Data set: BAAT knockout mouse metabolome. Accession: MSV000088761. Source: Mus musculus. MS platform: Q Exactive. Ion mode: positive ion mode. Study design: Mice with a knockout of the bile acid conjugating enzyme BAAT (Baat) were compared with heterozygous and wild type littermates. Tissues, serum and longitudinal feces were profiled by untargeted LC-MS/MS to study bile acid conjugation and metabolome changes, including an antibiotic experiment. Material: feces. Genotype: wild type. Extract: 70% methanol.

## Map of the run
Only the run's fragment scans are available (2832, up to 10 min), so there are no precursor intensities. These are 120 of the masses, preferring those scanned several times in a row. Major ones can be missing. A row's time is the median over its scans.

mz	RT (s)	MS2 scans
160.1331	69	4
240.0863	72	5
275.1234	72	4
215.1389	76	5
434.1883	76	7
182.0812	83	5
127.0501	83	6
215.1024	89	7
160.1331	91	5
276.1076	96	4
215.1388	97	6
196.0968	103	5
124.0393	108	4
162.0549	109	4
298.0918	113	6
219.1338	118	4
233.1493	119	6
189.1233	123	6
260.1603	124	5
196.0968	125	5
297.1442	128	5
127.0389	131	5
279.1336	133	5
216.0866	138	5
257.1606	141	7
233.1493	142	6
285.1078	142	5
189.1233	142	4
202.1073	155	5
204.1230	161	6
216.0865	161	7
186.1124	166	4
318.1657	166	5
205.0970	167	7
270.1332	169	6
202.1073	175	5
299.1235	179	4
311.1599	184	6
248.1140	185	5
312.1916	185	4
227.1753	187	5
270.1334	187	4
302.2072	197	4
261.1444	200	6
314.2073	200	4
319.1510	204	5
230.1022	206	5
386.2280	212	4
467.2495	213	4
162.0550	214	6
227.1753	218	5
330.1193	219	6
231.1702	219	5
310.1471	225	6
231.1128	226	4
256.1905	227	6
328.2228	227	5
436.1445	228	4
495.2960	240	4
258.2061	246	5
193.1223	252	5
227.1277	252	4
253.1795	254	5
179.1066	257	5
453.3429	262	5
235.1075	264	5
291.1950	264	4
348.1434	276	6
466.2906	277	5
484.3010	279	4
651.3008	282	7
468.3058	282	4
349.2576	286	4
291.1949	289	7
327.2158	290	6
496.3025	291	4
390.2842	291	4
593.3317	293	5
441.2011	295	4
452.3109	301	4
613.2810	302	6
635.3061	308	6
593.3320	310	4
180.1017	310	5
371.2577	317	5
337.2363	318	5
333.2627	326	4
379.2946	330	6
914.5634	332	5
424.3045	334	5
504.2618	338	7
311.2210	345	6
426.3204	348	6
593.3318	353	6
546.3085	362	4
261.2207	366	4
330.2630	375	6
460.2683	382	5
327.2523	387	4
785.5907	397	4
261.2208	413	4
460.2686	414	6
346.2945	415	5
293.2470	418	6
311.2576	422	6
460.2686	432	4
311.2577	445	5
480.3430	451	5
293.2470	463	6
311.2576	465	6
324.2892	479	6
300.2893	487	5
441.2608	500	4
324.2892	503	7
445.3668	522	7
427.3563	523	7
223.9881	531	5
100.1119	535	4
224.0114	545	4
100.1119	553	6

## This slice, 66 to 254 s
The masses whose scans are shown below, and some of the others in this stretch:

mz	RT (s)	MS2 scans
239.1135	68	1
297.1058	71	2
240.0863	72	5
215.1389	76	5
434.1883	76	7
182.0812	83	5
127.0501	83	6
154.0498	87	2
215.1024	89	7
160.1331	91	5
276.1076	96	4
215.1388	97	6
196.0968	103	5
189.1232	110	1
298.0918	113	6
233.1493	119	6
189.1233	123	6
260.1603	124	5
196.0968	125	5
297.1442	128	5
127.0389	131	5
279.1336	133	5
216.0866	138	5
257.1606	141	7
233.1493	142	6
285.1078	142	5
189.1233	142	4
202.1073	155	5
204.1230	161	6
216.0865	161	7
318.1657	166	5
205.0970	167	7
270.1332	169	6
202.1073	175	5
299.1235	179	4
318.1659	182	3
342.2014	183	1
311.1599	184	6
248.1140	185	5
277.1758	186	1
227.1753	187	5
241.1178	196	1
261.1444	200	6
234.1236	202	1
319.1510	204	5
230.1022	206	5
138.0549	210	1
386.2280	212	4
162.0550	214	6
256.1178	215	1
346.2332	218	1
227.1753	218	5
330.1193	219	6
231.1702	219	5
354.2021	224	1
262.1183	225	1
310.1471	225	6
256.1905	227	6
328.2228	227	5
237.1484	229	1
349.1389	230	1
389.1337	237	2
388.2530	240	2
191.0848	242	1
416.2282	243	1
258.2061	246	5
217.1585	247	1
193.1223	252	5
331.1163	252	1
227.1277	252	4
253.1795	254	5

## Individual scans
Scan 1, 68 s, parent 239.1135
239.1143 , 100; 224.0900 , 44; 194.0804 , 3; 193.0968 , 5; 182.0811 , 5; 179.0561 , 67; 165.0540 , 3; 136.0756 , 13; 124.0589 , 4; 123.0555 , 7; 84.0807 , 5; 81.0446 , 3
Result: C10H15N4O3+; most likely C10H14N4O3 as [M+H]+. No structure assigned.
Possible structures for C10H14N4O3 [M+H]+ (probability): 0.10 CC1=Nc2c([nH]c(=O)[nH]c2=O)N(CCO)C1C | 0.90 none of these

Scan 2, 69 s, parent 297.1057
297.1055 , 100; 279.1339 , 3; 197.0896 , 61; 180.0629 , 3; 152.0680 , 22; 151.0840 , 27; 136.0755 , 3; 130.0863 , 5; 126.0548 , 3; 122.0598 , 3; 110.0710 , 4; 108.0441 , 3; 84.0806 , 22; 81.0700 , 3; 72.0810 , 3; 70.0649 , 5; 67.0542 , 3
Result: C11H18N2NaO6+; most likely C11H18N2O6 as [M+Na]+. No structure assigned. Likely class: Carboxylic acids and derivatives.

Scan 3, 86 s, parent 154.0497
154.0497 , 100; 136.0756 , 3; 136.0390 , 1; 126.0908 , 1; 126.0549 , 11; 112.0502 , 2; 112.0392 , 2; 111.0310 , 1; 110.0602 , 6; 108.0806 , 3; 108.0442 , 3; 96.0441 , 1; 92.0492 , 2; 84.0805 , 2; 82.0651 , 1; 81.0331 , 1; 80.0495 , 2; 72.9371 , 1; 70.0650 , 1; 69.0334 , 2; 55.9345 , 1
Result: C7H8NO3+; most likely C7H7NO3 as [M+H]+. No structure assigned.

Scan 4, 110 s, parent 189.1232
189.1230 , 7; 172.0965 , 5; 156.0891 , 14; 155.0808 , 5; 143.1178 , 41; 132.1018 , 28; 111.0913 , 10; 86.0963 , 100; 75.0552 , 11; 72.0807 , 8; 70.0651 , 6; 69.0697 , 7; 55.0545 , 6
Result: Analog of Gly-Val (CC(C)C(NC(=O)CN)C(=O)O); mass difference +14.0157, +CH2. Formula C8H16N2O3, [M+H]+. The scaffold is a hypothesis.

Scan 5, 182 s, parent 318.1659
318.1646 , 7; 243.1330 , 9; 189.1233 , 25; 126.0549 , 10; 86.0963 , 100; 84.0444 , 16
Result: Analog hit: gamma-Glutamylleucine | CC(C)CC(N=C(O)CCC(N)C(=O)O)C(=O)O | [M+H]+ | delta +57.0215 | +C2H3NO. So [M+H]+ of C13H23N3O6. The scaffold is a hypothesis.

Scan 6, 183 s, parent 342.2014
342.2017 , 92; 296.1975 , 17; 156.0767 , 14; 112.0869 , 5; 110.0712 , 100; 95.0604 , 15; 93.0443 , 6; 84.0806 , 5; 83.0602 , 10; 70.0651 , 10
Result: C16H28N3O5+; most likely C16H27N3O5 as [M+H]+. No structure assigned. Likely class: Carboxylic acids and derivatives.
Possible structures for C16H27N3O5 [M+H]+ (probability): 0.16 O=C(CC(O)CCCCCCCO)NC(Cc1cnc[nH]1)C(=O)O (in silico) | 0.84 none of these

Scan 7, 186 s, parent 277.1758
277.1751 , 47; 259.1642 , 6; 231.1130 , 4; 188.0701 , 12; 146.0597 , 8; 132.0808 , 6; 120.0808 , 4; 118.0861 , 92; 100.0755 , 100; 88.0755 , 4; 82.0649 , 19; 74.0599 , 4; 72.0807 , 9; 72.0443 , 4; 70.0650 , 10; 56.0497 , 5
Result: C12H25N2O5+; most likely C12H24N2O5 as [M+H]+. No structure assigned.

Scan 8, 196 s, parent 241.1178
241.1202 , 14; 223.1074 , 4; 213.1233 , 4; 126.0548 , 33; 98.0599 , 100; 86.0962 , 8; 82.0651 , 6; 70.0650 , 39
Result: C11H17N2O4+; most likely C11H16N2O4 as [M+H]+. No structure assigned. Likely class: Carboxylic acids and derivatives.
Possible structures for C11H16N2O4 [M+H]+ (probability): 0.17 O=CN1CCCC1C(=O)N1CCCC1C(=O)O (in silico) | 0.03 O=C(O)C1CCCN1C(=O)CN1CCCC1=O | 0.80 none of these

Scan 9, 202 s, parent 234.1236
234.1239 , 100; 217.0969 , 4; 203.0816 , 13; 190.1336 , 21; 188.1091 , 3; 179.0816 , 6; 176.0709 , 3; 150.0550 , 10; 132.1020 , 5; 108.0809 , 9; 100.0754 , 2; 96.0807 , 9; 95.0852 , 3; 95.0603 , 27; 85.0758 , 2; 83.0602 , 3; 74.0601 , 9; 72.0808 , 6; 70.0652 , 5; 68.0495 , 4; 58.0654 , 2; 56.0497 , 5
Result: Tentative composition C12H16N3O2+.

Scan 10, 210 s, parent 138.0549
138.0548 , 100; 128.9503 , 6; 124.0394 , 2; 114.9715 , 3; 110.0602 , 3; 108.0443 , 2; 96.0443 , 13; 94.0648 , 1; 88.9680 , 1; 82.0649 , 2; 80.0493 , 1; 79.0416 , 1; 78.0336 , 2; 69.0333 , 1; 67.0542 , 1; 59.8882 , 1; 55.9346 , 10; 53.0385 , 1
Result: The ion is C7H8NO2+. Likely class: Pyridines and derivatives.

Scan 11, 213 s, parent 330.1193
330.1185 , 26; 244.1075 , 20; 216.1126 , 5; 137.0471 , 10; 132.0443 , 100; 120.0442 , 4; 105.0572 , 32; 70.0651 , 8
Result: Tentative composition C15H16N5O4+.

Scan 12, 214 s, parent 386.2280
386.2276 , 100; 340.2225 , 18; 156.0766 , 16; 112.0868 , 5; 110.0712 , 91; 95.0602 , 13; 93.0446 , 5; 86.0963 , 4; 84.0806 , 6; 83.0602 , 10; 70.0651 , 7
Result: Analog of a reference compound (CCC(C)C(C)NC(Cc1cnc[nH]1)C(=O)O); mass difference +146.0579, +C6H10O4. Ion C18H32N3O6+, neutral C18H31N3O6. The link is tentative.

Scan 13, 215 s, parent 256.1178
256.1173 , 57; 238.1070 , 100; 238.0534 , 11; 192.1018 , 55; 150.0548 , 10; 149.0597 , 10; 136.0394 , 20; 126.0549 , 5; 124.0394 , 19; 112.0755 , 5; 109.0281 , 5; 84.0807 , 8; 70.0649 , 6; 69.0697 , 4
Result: C12H18NO5+; most likely C12H17NO5 as [M+H]+. No structure assigned. Likely class: Carboxylic acids and derivatives.

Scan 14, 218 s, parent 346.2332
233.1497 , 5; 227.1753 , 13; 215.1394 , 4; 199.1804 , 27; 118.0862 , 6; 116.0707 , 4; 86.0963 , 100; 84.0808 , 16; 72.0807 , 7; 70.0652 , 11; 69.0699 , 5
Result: C16H32N3O5+; most likely C16H31N3O5 as [M+H]+. No structure assigned. Likely class: Polypeptides.

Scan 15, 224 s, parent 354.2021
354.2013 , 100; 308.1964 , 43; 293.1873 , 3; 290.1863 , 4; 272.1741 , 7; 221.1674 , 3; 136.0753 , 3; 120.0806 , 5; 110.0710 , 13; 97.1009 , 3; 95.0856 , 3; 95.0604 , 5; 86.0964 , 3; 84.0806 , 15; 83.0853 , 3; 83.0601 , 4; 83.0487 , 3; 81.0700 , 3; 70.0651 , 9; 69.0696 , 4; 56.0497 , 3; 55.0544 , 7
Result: C17H28N3O5+; most likely C17H27N3O5 as [M+H]+. No structure assigned.
Possible structures for C17H27N3O5 [M+H]+ (probability): 0.18 O=C(O)CCCCCCCCCC(=O)NC(Cc1cnc[nH]1)C(=O)O (in silico) | 0.10 CCCCCC1OC(O)CC1n1cnc(CC(NC(C)=O)C(=O)O)c1 | 0.72 none of these

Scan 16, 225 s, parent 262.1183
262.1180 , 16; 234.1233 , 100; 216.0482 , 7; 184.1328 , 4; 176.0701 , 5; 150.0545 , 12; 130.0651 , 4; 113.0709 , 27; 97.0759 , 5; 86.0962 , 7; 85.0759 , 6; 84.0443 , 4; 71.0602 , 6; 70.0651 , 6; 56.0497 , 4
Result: C13H16N3O3+; most likely C13H15N3O3 as [M+H]+. No structure assigned. Likely class: Azolidines.

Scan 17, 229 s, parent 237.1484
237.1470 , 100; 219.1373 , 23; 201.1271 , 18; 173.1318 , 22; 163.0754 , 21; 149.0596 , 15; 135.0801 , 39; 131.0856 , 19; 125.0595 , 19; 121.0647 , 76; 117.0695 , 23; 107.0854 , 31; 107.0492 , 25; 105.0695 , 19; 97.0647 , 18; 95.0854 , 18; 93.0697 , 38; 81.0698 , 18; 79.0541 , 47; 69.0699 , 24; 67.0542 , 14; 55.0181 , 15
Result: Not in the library, but it fragments like Jasmonic acid (CCC=CCC1C(=O)CCC1CC(=O)O) offset by +26.0157 = +C2H2. So [M+H]+ of C14H20O3. Treat the relationship as a lead only.

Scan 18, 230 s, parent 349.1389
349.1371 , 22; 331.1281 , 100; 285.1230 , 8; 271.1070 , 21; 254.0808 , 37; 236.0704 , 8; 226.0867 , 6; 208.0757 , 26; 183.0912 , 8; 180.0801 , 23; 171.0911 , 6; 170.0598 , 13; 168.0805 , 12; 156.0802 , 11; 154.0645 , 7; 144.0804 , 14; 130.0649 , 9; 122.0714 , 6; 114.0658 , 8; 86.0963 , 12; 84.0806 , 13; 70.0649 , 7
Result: C17H21N2O6+; most likely C17H20N2O6 as [M+H]+. No structure assigned.

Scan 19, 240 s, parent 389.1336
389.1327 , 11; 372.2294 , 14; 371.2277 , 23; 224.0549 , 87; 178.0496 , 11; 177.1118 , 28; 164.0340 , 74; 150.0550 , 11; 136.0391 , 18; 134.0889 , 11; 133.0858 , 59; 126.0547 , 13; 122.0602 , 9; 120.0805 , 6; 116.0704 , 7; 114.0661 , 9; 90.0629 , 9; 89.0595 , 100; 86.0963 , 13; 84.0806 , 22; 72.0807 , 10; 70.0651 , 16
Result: C19H21N2O7+; most likely C19H20N2O7 as [M+H]+. No structure assigned. Likely class: Carboxylic acids and derivatives. A better scan would help confirm this.

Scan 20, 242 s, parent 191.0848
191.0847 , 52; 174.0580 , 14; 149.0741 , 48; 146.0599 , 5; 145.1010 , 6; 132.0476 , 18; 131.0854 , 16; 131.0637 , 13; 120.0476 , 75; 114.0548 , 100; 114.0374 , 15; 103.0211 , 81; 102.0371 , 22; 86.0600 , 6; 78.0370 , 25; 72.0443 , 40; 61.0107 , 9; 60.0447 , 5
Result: The ion is C7H15N2O2S+. Likely class: Carboxylic acids and derivatives.

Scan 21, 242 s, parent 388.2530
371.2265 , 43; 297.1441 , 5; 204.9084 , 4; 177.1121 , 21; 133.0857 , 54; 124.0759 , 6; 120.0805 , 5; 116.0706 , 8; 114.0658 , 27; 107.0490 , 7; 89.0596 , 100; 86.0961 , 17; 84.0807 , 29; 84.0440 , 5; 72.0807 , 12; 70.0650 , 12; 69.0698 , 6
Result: The ion is C16H38NO9+. Likely class: Organooxygen compounds.

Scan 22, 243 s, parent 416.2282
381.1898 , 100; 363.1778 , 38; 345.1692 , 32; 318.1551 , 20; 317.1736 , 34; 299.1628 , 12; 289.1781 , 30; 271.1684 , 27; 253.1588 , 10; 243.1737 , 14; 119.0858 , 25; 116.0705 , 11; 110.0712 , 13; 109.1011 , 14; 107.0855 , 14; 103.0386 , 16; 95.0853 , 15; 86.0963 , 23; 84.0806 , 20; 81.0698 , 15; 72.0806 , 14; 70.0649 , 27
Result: The ion is C20H34NO8+. Likely class: Carboxylic acids and derivatives.

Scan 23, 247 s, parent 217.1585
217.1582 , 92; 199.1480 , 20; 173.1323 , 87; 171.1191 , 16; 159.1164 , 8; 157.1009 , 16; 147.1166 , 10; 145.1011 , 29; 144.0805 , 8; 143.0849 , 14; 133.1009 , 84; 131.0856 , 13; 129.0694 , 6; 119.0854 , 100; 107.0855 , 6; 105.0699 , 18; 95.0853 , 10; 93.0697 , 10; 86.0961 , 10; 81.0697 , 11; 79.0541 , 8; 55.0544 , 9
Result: The ion is C15H21O+.

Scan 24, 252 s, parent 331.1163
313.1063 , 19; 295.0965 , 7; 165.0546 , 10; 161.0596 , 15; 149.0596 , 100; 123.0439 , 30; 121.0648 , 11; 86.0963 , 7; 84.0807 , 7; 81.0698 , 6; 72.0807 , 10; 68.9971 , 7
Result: C18H19O6+; most likely C18H18O6 as [M+H]+. No structure assigned. Likely class: Furanoid lignans.
Possible structures for C18H18O6 [M+H]+ (probability): 0.13 3,4-bis[(3,4-dihydroxyphenyl)methyl]oxolan-2-one, O=C1OCC(Cc2ccc(O)c(O)c2)C1Cc1ccc(O)c(O)c1 | 0.06 O=C1OCC(Cc2cc(O)cc(O)c2)C1Cc1cc(O)cc(O)c1 (in silico) | 0.81 none of these

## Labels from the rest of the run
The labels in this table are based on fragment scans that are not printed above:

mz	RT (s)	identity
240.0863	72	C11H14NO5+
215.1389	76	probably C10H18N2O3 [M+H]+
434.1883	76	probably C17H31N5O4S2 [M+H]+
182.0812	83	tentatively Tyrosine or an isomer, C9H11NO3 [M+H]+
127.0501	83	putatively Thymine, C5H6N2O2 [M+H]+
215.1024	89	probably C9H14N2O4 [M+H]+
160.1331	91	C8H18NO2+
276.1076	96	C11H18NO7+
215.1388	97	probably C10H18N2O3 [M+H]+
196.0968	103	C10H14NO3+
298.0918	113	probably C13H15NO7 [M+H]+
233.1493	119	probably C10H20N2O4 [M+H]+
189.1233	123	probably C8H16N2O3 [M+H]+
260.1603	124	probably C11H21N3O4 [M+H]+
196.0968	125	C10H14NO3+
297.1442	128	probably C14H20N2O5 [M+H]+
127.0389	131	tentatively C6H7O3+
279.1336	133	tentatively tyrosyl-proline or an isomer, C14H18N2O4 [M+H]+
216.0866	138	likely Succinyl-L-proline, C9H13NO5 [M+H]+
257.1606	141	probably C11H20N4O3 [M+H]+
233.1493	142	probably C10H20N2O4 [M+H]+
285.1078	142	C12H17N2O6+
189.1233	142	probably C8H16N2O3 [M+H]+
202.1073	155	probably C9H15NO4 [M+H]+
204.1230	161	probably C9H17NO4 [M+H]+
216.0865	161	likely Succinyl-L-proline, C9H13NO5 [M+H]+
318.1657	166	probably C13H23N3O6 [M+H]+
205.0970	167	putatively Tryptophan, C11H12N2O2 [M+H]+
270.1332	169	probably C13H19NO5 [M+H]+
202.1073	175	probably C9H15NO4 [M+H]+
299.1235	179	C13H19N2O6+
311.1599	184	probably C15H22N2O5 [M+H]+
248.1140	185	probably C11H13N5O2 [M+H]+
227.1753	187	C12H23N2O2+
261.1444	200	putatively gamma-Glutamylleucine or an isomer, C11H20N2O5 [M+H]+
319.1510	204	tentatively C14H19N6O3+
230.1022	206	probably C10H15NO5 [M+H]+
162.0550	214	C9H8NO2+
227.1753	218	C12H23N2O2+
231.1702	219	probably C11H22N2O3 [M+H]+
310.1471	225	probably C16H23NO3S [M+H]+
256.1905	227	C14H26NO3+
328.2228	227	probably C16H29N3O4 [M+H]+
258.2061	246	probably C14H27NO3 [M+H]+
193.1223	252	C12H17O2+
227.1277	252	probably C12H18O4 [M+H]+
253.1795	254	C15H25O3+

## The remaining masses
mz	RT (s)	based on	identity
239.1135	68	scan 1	probably C10H14N4O3 [M+H]+
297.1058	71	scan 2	probably C11H18N2O6 [M+Na]+
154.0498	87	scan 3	probably C7H7NO3 [M+H]+
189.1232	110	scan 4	probably C8H16N2O3 [M+H]+
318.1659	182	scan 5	probably C13H23N3O6 [M+H]+
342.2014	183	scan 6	probably C16H27N3O5 [M+H]+
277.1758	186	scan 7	probably C12H24N2O5 [M+H]+
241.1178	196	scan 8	probably C11H16N2O4 [M+H]+
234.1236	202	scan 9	tentatively C12H16N3O2+
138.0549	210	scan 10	C7H8NO2+
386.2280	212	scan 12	C18H32N3O6+
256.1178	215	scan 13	probably C12H17NO5 [M+H]+
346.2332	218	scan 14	probably C16H31N3O5 [M+H]+
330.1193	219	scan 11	tentatively C15H16N5O4+
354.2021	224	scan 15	probably C17H27N3O5 [M+H]+
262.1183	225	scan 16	probably C13H15N3O3 [M+H]+
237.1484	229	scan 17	probably C14H20O3 [M+H]+
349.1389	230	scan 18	probably C17H20N2O6 [M+H]+
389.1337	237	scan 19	probably C19H20N2O7 [M+H]+
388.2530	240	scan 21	C16H38NO9+
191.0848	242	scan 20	C7H15N2O2S+
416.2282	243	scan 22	C20H34NO8+
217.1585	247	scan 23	C15H21O+
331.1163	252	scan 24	probably C18H18O6 [M+H]+